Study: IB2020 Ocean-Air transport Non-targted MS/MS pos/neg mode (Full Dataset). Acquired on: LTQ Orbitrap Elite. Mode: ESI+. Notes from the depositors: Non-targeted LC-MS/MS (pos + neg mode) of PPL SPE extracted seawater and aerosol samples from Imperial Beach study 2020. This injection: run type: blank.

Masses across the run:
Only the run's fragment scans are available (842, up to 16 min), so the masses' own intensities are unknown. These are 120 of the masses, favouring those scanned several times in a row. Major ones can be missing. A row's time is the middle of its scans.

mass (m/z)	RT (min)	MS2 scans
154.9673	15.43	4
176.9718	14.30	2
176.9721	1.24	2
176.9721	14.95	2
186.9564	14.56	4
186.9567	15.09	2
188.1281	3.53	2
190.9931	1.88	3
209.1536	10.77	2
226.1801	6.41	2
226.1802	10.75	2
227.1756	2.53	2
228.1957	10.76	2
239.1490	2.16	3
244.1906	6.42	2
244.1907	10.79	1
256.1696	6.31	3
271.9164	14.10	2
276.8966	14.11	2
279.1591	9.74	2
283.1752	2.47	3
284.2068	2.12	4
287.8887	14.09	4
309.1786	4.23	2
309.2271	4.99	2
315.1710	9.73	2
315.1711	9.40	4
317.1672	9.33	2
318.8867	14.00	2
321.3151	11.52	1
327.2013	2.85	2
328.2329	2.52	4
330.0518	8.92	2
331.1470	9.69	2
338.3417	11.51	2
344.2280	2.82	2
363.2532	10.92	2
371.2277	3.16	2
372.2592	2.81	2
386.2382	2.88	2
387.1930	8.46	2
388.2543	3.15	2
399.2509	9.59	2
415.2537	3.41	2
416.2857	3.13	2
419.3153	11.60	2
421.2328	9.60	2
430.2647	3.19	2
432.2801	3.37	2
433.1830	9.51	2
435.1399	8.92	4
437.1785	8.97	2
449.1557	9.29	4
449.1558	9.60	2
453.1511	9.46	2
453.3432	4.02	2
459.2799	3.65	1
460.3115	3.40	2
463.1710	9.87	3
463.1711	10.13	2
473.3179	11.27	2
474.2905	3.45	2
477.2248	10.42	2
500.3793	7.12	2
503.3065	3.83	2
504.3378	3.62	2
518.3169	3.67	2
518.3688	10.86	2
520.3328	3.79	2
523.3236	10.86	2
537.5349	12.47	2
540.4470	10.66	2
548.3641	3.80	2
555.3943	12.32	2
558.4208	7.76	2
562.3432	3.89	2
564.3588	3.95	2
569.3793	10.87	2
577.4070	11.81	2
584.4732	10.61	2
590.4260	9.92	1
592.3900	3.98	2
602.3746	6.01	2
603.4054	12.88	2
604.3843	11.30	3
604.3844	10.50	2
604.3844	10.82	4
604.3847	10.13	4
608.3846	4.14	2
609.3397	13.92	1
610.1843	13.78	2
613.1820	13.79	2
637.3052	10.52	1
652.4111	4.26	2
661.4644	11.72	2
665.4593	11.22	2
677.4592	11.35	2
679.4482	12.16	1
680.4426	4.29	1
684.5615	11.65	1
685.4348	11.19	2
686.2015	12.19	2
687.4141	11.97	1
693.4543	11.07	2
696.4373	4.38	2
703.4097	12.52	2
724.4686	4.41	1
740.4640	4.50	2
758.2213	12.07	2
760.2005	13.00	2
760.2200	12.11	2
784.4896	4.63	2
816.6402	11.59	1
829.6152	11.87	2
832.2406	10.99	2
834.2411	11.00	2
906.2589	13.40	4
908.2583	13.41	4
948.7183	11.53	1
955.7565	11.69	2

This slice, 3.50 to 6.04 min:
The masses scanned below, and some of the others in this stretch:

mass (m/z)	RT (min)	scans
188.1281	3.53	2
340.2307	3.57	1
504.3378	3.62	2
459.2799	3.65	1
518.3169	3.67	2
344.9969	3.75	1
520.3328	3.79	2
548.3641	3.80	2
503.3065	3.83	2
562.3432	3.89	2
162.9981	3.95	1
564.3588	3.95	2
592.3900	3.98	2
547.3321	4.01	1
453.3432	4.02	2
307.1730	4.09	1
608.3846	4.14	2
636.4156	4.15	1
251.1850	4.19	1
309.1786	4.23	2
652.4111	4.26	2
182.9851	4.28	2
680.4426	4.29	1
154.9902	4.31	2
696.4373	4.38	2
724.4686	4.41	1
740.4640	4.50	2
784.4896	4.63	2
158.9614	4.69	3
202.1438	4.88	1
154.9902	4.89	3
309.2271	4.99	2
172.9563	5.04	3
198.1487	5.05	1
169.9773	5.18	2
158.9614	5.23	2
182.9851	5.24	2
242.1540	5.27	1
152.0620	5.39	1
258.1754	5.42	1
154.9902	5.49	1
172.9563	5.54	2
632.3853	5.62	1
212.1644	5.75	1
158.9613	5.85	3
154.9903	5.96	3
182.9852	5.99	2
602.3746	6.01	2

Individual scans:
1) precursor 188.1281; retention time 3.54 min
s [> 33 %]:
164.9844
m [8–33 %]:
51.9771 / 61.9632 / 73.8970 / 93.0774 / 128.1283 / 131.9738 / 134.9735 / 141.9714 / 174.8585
Reads as inorganic or metal-containing ion. (p = 0.80)

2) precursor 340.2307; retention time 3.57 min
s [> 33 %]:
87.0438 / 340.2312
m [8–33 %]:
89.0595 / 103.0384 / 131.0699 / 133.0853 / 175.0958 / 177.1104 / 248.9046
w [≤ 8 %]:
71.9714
Likely formula C15H30O7 ([M+NH4]+, ion C15H34NO7+). A better scan would help confirm this. (p = 0.76).
Peaks:
  87.0438: C4H7O2+
  89.0595: C4H9O2+
  103.0384: C4H7O3+
  131.0699: C6H11O3+
  133.0853: C6H13O3+
  175.0958: C8H15O4+
  177.1104: C8H17O4+
  340.2312: C15H34NO7+ (precursor)

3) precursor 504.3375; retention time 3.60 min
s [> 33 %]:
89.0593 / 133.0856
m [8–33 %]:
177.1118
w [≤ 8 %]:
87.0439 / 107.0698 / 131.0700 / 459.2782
[M+NH4]+ of C22H46O11; best candidate, uncertain: CCOCCOCCOCCOCCOCCOCCOCCOCCOCCOCCO. (p = 0.64). Likely class: Organooxygen compounds.
Peaks:
  87.0439: C4H7O2+
  89.0593: C4H9O2+
  107.0698: C4H11O3+
  131.0700: C6H11O3+
  133.0856: C6H13O3+
  177.1118: C8H17O4+
  459.2782: C20H43O11+
Chance of each structure for C22H46O11 [M+NH4]+:
  CCOCCOCCOCCOCCOCCOCCOCCOCCOCCOCCO 0.64
  OCCOCCOCCOCCOCCCCOCCOCCOCCOCCOCCO 0.03
  none of these 0.33

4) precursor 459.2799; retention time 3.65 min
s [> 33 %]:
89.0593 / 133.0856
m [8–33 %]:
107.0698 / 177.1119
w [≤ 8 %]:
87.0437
Likely decaethylene glycol, OCCOCCOCCOCCOCCOCCOCCOCCOCCOCCO (C20H42O11, [M+H]+). (p = 0.72). Likely class: Organooxygen compounds.
Peaks:
  87.0437: C4H7O2+
  89.0593: C4H9O2+
  107.0698: C4H11O3+
  133.0856: C6H13O3+
  177.1119: C8H17O4+
Chance of each structure for C20H42O11 [M+H]+:
  decaethylene glycol, OCCOCCOCCOCCOCCOCCOCCOCCOCCOCCO 0.72
  none of these 0.28

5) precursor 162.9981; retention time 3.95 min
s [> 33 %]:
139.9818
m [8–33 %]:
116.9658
Reads as inorganic or metal-containing ion. (p = 0.80)

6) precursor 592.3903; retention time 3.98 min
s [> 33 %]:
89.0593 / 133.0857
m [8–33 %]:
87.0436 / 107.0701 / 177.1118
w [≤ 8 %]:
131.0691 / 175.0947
Likely formula C26H54O13 ([M+NH4]+, ion C26H58NO13+). (p = 0.76). Likely class: Organooxygen compounds.
Peaks:
  87.0436: C4H7O2+
  89.0593: C4H9O2+
  107.0701: C4H11O3+
  133.0857: C6H13O3+
  177.1118: C8H17O4+
Chance of each structure for C26H54O13 [M+NH4]+:
  CCOCCOCCOCCOCCOCCOCCOCCOCCOCCOCCOCCOCCO 0.43
  OCCOCCOCCOCCOCCOCCCCOCCOCCOCCOCCOCCOCCO 0.05
  none of these 0.52

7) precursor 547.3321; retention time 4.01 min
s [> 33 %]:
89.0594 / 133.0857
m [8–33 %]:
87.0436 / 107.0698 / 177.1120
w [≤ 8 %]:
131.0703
Likely dodecaethylene glycol, OCCOCCOCCOCCOCCOCCOCCOCCOCCOCCOCCOCCO (C24H50O13, [M+H]+). (p = 0.84). Likely class: Organooxygen compounds.
Peaks:
  87.0436: C4H7O2+
  89.0594: C4H9O2+
  107.0698: C4H11O3+
  133.0857: C6H13O3+
  177.1120: C8H17O4+
Chance of each structure for C24H50O13 [M+H]+:
  dodecaethylene glycol, OCCOCCOCCOCCOCCOCCOCCOCCOCCOCCOCCOCCO 0.84
  none of these 0.16

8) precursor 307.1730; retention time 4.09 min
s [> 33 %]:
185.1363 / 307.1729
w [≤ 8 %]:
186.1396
Ion formula probably C14H27O7+. This ion alone may not settle the call. Some main peaks are unassigned, so the spectrum may be mixed.

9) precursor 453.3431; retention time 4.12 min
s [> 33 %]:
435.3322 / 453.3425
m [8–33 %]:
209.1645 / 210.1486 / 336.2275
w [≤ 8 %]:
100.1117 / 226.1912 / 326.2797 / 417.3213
[M+H]+ of C24H44N4O4; best candidate, uncertain: O=C1CCCCC(=O)NCCCCCCNC(=O)CCCCC(=O)NCCCCCCN1. (p = 0.64). Likely class: Lactams.
Peaks:
  209.1645: C12H21N2O+
  210.1486: C12H20NO2+
  226.1912: C12H24N3O+
  326.2797: C18H36N3O2+
  336.2275: C18H30N3O3+
  417.3213: C24H41N4O2+
  435.3322: C24H43N4O3+
  453.3425: C24H45N4O4+ (precursor)
Chance of each structure for C24H44N4O4 [M+H]+:
  O=C1CCCCC(=O)NCCCCCCNC(=O)CCCCC(=O)NCCCCCCN1 0.64
  O=C1CCCCCNC(=O)CCCCCNC(=O)CCCCCNC(=O)CCCCCN1 0.08
  none of these 0.28

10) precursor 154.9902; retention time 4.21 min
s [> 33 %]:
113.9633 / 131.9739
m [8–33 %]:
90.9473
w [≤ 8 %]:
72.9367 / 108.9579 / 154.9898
Reads as inorganic or metal-containing ion. (p = 0.80)

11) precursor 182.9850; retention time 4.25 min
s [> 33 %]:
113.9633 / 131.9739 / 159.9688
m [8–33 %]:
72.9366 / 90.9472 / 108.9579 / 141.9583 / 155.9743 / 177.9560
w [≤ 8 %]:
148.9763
Reads as inorganic or metal-containing ion. (p = 0.80)

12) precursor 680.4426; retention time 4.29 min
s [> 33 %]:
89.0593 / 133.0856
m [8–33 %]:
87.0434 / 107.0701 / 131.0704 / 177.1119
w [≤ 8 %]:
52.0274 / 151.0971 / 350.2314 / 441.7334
Likely formula C30H62O15 ([M+NH4]+, ion C30H66NO15+). (p = 0.86). Likely class: Organooxygen compounds.
Peaks:
  87.0434: C4H7O2+
  89.0593: C4H9O2+
  107.0701: C4H11O3+
  131.0704: C6H11O3+
  133.0856: C6H13O3+
  151.0971: C6H15O4+
  177.1119: C8H17O4+
  350.2314: C20H32NO4+
Chance of each structure for C30H62O15 [M+NH4]+:
  CCOCCOCCOCCOCCOCCOCCOCCOCCOCCOCCOCCOCCOCCOCCO 0.43
  OCCOCCOCCOCCOCCOCCOCCCCOCCOCCOCCOCCOCCOCCOCCO 0.17
  none of these 0.40

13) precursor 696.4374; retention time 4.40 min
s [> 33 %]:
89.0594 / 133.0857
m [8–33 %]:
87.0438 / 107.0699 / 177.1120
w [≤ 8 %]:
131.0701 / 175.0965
Likely HO-PEG15-OH, OCCOCCOCCOCCOCCOCCOCCOCCOCCOCCOCCOCCOCCOCCOCCO (C30H62O16, [M+NH4]+). (p = 0.89). Likely class: Organooxygen compounds.
Peaks:
  87.0438: C4H7O2+
  89.0594: C4H9O2+
  107.0699: C4H11O3+
  131.0701: C6H11O3+
  133.0857: C6H13O3+
  177.1120: C8H17O4+
Chance of each structure for C30H62O16 [M+NH4]+:
  HO-PEG15-OH, OCCOCCOCCOCCOCCOCCOCCOCCOCCOCCOCCOCCOCCOCCOCCO 0.89
  none of these 0.11

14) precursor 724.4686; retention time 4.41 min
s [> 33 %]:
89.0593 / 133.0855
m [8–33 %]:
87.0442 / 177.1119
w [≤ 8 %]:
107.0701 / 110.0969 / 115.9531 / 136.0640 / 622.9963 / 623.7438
Ion formula probably C32H70NO16+. (p = 0.59).
Peaks:
  87.0442: C4H7O2+
  89.0593: C4H9O2+
  107.0701: C4H11O3+
  133.0855: C6H13O3+
  177.1119: C8H17O4+
Chance of each structure for C32H66O16 [M+NH4]+:
  OCCOCCOCCOCCOCCOCCOCCOCCCCOCCOCCOCCOCCOCCOCCOCCO (in silico) 0.11
  CCOCCOCCOCCOCCOCCOCCOCCOCCOCCOCCOCCOCCOCCOCCOCCO 0.04
  none of these 0.85

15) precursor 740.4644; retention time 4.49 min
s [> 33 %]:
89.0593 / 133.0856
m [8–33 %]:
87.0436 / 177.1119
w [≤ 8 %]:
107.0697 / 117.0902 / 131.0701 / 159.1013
Likely HO-PEG16-OH, OCCOCCOCCOCCOCCOCCOCCOCCOCCOCCOCCOCCOCCOCCOCCOCCO (C32H66O17, [M+NH4]+). (p = 0.83). Likely class: Organooxygen compounds.
Peaks:
  87.0436: C4H7O2+
  89.0593: C4H9O2+
  107.0697: C4H11O3+
  131.0701: C6H11O3+
  133.0856: C6H13O3+
  177.1119: C8H17O4+
Chance of each structure for C32H66O17 [M+NH4]+:
  HO-PEG16-OH, OCCOCCOCCOCCOCCOCCOCCOCCOCCOCCOCCOCCOCCOCCOCCOCCO 0.83
  none of these 0.17

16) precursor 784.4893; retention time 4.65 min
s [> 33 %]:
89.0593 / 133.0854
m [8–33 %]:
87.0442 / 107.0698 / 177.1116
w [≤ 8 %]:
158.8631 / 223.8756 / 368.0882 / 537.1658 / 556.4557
Likely HO-PEG17-OH, OCCOCCOCCOCCOCCOCCOCCOCCOCCOCCOCCOCCOCCOCCOCCOCCOCCO (C34H70O18, [M+NH4]+). (p = 0.85). Likely class: Organooxygen compounds.
Peaks:
  87.0442: C4H7O2+
  89.0593: C4H9O2+
  107.0698: C4H11O3+
  133.0854: C6H13O3+
  177.1116: C8H17O4+
  556.4557: C32H62NO6+
Chance of each structure for C34H70O18 [M+NH4]+:
  HO-PEG17-OH, OCCOCCOCCOCCOCCOCCOCCOCCOCCOCCOCCOCCOCCOCCOCCOCCOCCO 0.85
  none of these 0.15

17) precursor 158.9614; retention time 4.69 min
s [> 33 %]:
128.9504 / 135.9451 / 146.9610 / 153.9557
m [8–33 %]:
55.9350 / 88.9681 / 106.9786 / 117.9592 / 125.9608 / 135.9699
Reads as salt cluster ion. (p = 0.80)

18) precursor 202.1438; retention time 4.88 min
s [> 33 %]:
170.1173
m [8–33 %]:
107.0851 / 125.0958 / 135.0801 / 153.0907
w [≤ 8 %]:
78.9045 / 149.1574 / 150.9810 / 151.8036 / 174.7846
Likely formula C10H19NO3 ([M+H]+, ion C10H20NO3+). (p = 0.90).
Peaks:
  107.0851: C8H11+
  125.0958: C8H13O+
  135.0801: C9H11O+
  153.0907: C9H13O2+
  170.1173: C9H16NO2+
Chance of each structure for C10H19NO3 [M+H]+:
  methyl 9-amino-9-oxononanoate, COC(=O)CCCCCCCC(N)=O 0.21
  none of these 0.79

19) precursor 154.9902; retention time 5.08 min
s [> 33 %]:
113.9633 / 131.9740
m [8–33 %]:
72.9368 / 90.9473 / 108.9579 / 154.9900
Reads as inorganic or metal-containing ion. (p = 0.80)

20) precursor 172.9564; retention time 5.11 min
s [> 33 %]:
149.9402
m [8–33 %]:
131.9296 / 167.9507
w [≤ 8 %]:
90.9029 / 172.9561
Reads as inorganic or metal-containing ion. (p = 0.80)

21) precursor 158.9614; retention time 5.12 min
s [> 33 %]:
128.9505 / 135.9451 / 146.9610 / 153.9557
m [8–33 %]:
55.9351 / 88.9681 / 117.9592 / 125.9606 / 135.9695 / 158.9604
Reads as salt cluster ion. (p = 0.80)

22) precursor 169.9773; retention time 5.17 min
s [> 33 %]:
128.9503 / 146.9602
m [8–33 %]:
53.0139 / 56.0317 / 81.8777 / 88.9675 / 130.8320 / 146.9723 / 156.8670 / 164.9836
Reads as inorganic or metal-containing ion. (p = 0.80)

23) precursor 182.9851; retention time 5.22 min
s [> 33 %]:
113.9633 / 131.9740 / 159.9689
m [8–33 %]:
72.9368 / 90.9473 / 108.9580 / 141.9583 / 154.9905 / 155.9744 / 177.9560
Reads as inorganic or metal-containing ion. (p = 0.80)

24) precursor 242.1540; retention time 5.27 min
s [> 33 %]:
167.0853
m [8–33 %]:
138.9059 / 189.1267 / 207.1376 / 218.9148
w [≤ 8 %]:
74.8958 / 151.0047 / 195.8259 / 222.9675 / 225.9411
Ion formula probably C16H20NO+. (p = 0.71). Likely class: Benzene and substituted derivatives.
Peaks:
  167.0853: C13H11+
  189.1267: C13H17O+

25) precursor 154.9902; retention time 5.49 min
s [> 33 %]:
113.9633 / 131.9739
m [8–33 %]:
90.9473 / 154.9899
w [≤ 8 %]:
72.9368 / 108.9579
Reads as inorganic or metal-containing ion. (p = 0.80)

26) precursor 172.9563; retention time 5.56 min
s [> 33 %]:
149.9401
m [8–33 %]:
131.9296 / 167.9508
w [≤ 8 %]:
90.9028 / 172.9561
Reads as inorganic or metal-containing ion. (p = 0.80)

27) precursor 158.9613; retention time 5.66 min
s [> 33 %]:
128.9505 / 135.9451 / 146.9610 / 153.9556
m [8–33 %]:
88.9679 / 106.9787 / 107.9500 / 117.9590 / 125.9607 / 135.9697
Reads as salt cluster ion. (p = 0.80)

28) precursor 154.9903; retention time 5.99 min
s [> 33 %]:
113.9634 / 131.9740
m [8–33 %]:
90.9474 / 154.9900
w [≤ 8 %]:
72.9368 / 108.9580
Reads as inorganic or metal-containing ion. (p = 0.80)

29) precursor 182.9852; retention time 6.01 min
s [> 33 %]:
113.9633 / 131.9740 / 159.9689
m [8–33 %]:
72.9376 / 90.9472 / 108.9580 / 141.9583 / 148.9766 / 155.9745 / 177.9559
Reads as inorganic or metal-containing ion. (p = 0.80)

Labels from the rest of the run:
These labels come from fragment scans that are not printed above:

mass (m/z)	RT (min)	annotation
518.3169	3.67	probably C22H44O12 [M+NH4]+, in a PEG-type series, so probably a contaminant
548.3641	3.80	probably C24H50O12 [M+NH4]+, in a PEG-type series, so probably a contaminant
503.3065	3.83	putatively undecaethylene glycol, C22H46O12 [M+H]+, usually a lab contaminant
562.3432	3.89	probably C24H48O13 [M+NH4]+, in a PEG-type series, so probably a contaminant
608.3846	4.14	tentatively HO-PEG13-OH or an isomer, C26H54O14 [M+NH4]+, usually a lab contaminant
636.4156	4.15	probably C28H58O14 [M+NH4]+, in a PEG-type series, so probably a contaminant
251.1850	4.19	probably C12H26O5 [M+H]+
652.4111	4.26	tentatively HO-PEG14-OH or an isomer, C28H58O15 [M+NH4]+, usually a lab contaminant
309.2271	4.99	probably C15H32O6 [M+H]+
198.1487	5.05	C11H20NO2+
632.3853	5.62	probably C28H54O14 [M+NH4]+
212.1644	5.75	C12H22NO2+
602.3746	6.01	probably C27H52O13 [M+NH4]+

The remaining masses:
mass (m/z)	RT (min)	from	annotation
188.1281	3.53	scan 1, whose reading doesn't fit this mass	no label
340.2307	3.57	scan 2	probably C15H30O7 [M+NH4]+
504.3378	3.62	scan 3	tentatively CCOCCOCCOCCOCCOCCOCCOCCOCCOCCOCCO, C22H46O11 [M+NH4]+, usually a lab contaminant
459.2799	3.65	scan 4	likely decaethylene glycol, C20H42O11 [M+H]+, usually a lab contaminant
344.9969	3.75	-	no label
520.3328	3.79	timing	probably [M+NH4]+ of the molecule that gives 503.3065 (putatively undecaethylene glycol), usually a lab contaminant
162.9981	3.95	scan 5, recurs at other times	probably an inorganic or metal-containing ion (perhaps background, or a peak's tail)
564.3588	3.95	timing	probably [M+NH4]+ of the molecule that gives 547.3321 (likely dodecaethylene glycol), usually a lab contaminant
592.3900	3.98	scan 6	probably C26H54O13 [M+NH4]+, in a PEG-type series, so probably a contaminant
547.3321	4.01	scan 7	likely dodecaethylene glycol, C24H50O13 [M+H]+, usually a lab contaminant
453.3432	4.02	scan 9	tentatively O=C1CCCCC(=O)NCCCCCCNC(=O)CCCCC(=O)NCCCCCCN1, C24H44N4O4 [M+H]+, usually a lab contaminant
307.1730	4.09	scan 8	tentatively C14H27O7+ (the spectrum may be mixed)
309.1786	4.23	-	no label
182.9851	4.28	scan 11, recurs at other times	probably an inorganic or metal-containing ion (perhaps background, or a peak's tail)
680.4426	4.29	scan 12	probably C30H62O15 [M+NH4]+, in a PEG-type series, so probably a contaminant
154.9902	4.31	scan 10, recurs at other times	probably an inorganic or metal-containing ion (perhaps background, or a peak's tail)
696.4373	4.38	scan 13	likely HO-PEG15-OH, C30H62O16 [M+NH4]+, usually a lab contaminant
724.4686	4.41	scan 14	tentatively C32H70NO16+, in a PEG-type series, so probably a contaminant
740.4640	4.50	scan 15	likely HO-PEG16-OH, C32H66O17 [M+NH4]+, usually a lab contaminant
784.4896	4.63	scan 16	likely HO-PEG17-OH, C34H70O18 [M+NH4]+, usually a lab contaminant
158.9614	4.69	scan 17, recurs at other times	probably a salt cluster ion (perhaps background, or a peak's tail)
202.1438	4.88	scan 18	probably C10H19NO3 [M+H]+
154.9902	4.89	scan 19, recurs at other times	probably an inorganic or metal-containing ion (perhaps background, or a peak's tail)
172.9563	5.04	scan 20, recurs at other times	probably an inorganic or metal-containing ion (perhaps background, or a peak's tail)
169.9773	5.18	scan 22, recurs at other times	probably an inorganic or metal-containing ion (perhaps background, or a peak's tail)
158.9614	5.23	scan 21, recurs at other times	probably a salt cluster ion (perhaps background, or a peak's tail)
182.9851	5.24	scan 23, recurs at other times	probably an inorganic or metal-containing ion (perhaps background, or a peak's tail)
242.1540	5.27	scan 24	tentatively C16H20NO+
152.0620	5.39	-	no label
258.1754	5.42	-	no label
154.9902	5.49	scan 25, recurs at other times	probably an inorganic or metal-containing ion (perhaps background, or a peak's tail)
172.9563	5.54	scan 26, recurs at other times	probably an inorganic or metal-containing ion (perhaps background, or a peak's tail)
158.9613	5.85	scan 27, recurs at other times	probably a salt cluster ion (perhaps background, or a peak's tail)
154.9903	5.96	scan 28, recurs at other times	probably an inorganic or metal-containing ion (perhaps background, or a peak's tail)
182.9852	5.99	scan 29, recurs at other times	probably an inorganic or metal-containing ion (perhaps background, or a peak's tail)

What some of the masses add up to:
- At 3.83 min, 2 masses probably come from one molecule, putatively undecaethylene glycol (C22H46O12), usually a lab contaminant: 503.3065 [M+H]+ and 520.3328 [M+NH4]+.
- At 4.01 min, 2 masses probably come from one molecule, likely dodecaethylene glycol (C24H50O13), usually a lab contaminant: 547.3321 [M+H]+ and 564.3588 [M+NH4]+.